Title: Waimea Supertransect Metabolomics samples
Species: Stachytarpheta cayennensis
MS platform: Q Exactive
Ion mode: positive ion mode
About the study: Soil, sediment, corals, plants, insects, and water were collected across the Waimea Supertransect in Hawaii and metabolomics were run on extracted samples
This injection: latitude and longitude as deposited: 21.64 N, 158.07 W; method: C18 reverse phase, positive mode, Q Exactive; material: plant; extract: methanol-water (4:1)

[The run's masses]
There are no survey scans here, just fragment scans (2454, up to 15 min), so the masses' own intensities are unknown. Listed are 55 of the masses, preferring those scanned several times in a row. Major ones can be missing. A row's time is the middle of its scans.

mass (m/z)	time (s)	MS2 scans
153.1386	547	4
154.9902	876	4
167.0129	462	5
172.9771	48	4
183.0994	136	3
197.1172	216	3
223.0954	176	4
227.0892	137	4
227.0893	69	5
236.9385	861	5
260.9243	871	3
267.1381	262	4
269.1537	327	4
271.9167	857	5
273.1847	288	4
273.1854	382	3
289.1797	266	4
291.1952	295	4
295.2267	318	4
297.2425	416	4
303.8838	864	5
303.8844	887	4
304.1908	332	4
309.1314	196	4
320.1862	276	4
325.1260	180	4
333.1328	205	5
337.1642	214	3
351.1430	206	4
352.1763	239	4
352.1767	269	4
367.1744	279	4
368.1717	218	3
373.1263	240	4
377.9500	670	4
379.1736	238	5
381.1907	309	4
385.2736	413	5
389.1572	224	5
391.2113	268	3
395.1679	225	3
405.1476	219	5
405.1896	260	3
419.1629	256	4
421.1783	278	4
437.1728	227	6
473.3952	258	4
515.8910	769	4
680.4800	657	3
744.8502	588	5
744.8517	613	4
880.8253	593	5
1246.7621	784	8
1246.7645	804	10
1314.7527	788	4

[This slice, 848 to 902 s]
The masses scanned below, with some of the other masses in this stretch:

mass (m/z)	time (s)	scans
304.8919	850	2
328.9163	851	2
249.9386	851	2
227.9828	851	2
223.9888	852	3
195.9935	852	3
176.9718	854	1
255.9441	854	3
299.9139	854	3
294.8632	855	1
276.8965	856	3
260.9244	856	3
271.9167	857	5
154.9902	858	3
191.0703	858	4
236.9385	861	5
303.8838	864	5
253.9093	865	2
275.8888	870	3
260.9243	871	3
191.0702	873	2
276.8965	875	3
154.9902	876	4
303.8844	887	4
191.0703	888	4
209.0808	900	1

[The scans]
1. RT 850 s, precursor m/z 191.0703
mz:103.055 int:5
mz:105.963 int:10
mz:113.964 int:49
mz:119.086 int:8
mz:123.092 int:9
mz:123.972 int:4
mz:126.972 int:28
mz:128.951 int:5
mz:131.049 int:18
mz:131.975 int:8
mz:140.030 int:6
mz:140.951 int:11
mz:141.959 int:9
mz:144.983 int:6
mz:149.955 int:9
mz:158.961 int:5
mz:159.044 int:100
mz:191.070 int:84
The ion is C11H11O3+.
Annotated peaks:
- 191.070 = C11H11O3+ (precursor)
- 159.044 = C10H7O2+
- 131.049 = C9H7O+
- 119.086 = C9H11+
- 103.055 = C8H7+

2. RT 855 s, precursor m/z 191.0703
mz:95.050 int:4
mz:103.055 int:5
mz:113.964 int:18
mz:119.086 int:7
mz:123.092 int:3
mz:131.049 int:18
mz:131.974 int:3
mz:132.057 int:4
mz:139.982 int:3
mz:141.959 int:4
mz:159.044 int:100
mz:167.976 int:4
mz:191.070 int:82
The ion is C11H11O3+.
Annotated peaks:
- 191.070 = C11H11O3+ (precursor)
- 159.044 = C10H7O2+
- 131.049 = C9H7O+
- 119.086 = C9H11+
- 103.055 = C8H7+
- 95.050 = C6H7O+

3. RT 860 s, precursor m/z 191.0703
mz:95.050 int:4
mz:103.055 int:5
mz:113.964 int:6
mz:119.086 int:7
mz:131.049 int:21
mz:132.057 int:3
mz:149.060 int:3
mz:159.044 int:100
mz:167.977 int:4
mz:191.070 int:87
The ion is C11H11O3+.
Annotated peaks:
- 191.070 = C11H11O3+ (precursor)
- 159.044 = C10H7O2+
- 131.049 = C9H7O+
- 119.086 = C9H11+
- 103.055 = C8H7+

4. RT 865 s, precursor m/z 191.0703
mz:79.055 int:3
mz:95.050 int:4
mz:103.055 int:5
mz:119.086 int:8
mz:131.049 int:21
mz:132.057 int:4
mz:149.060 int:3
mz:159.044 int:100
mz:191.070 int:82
The ion is C11H11O3+.
Annotated peaks:
- 191.070 = C11H11O3+ (precursor)
- 159.044 = C10H7O2+
- 131.049 = C9H7O+
- 119.086 = C9H11+
- 103.055 = C8H7+
- 95.050 = C6H7O+

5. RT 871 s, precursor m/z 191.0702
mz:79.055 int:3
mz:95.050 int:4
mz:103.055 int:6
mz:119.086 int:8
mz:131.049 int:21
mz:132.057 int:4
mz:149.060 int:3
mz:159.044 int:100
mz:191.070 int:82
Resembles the [M+H-H2O]+ spectrum of Sinapyl alcohol (COc1cc(C=CCO)cc(OC)c1O, m/z 193.0859); the precursor differs by -H2. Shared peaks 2, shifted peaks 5. That gives C11H11O3+. The scaffold is a hypothesis.
Annotated peaks:
- 191.070 = C11H11O3+ (precursor)
- 159.044 = C10H7O2+
- 149.060 = C9H9O2+
- 131.049 = C9H7O+
- 119.086 = C9H11+
- 103.055 = C8H7+
- 95.050 = C6H7O+
- 79.055 = C6H7+

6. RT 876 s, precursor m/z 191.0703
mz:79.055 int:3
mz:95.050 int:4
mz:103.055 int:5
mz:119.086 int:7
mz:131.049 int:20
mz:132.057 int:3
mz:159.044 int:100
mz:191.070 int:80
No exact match. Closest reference: Sinapyl alcohol, COc1cc(C=CCO)cc(OC)c1O ([M+H-H2O]+ 193.0859), shifted by -2.0157 (-H2). 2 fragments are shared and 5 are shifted. That gives C11H11O3+. Treat the relationship as a lead only.
Annotated peaks:
- 191.070 = C11H11O3+ (precursor)
- 159.044 = C10H7O2+
- 131.049 = C9H7O+
- 119.086 = C9H11+
- 103.055 = C8H7+
- 95.050 = C6H7O+
- 79.055 = C6H7+

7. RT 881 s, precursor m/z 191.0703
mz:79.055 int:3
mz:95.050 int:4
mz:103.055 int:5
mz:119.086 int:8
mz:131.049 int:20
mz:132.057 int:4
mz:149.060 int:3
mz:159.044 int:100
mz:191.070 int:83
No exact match. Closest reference: Sinapyl alcohol, COc1cc(C=CCO)cc(OC)c1O ([M+H-H2O]+ 193.0859), shifted by -2.0157 (-H2). 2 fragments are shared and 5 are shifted. That gives C11H11O3+. The link is tentative.
Annotated peaks:
- 191.070 = C11H11O3+ (precursor)
- 159.044 = C10H7O2+
- 149.060 = C9H9O2+
- 131.049 = C9H7O+
- 119.086 = C9H11+
- 103.055 = C8H7+
- 95.050 = C6H7O+
- 79.055 = C6H7+

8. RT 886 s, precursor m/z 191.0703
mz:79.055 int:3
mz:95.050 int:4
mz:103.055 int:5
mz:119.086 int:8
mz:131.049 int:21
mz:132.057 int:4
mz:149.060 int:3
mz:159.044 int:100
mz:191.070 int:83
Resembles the [M+H-H2O]+ spectrum of Sinapyl alcohol (COc1cc(C=CCO)cc(OC)c1O, m/z 193.0859); the precursor differs by -H2. (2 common, 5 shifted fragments) That gives C11H11O3+. Treat the relationship as a lead only.
Annotated peaks:
- 191.070 = C11H11O3+ (precursor)
- 159.044 = C10H7O2+
- 149.060 = C9H9O2+
- 131.049 = C9H7O+
- 119.086 = C9H11+
- 103.055 = C8H7+
- 95.050 = C6H7O+
- 79.055 = C6H7+

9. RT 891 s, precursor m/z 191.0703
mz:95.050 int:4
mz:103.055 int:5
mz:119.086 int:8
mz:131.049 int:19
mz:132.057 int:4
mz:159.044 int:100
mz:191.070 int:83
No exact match. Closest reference: Sinapyl alcohol, COc1cc(C=CCO)cc(OC)c1O ([M+H-H2O]+ 193.0859), shifted by -2.0157 (-H2). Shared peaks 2, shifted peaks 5. That gives C11H11O3+. The formula is firmer than the structure.
Annotated peaks:
- 191.070 = C11H11O3+ (precursor)
- 159.044 = C10H7O2+
- 131.049 = C9H7O+
- 119.086 = C9H11+
- 103.055 = C8H7+
- 95.050 = C6H7O+

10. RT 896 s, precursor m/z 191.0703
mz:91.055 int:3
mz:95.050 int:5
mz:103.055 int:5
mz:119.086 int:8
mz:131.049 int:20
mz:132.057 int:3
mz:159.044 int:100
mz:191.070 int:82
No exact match. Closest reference: Sinapyl alcohol, COc1cc(C=CCO)cc(OC)c1O ([M+H-H2O]+ 193.0859), shifted by -2.0157 (-H2). 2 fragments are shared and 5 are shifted. Ion formula C11H11O3+. The link is tentative.
Annotated peaks:
- 191.070 = C11H11O3+ (precursor)
- 159.044 = C10H7O2+
- 131.049 = C9H7O+
- 119.086 = C9H11+
- 103.055 = C8H7+
- 95.050 = C6H7O+
- 91.055 = C7H7+

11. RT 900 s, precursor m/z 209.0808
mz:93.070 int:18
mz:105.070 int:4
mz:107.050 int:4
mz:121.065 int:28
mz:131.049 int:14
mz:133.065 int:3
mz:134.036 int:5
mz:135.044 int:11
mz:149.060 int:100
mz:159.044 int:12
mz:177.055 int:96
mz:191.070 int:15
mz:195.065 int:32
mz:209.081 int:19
The ion is C11H13O4+.
Annotated peaks:
- 209.081 = C11H13O4+ (precursor)
- 195.065 = C10H11O4+
- 191.070 = C11H11O3+
- 177.055 = C10H9O3+
- 159.044 = C10H7O2+
- 149.060 = C9H9O2+
- 135.044 = C8H7O2+
- 131.049 = C9H7O+
- 121.065 = C8H9O+
- 105.070 = C8H9+
- 93.070 = C7H9+

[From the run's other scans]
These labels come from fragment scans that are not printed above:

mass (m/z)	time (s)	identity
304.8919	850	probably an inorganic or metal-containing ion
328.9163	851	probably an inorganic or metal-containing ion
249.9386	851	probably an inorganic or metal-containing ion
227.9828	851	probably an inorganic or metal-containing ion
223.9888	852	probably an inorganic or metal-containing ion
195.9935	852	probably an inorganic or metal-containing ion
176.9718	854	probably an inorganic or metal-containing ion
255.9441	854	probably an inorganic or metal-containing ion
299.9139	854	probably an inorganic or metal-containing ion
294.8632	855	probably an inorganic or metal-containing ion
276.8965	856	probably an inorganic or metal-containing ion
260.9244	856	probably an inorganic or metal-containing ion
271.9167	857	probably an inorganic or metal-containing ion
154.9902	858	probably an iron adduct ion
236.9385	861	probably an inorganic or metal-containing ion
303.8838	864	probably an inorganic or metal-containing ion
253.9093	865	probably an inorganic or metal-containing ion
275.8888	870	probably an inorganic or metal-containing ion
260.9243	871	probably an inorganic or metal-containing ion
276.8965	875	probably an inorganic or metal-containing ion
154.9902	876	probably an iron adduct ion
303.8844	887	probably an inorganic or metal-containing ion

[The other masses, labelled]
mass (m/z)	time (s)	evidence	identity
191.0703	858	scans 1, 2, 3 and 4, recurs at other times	C11H11O3+ (perhaps background, or a peak's tail)
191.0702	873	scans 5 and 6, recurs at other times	C11H11O3+ (perhaps background, or a peak's tail)
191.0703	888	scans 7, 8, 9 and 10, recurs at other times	C11H11O3+ (perhaps background, or a peak's tail)
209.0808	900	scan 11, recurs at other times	C11H13O4+ (perhaps background, or a peak's tail)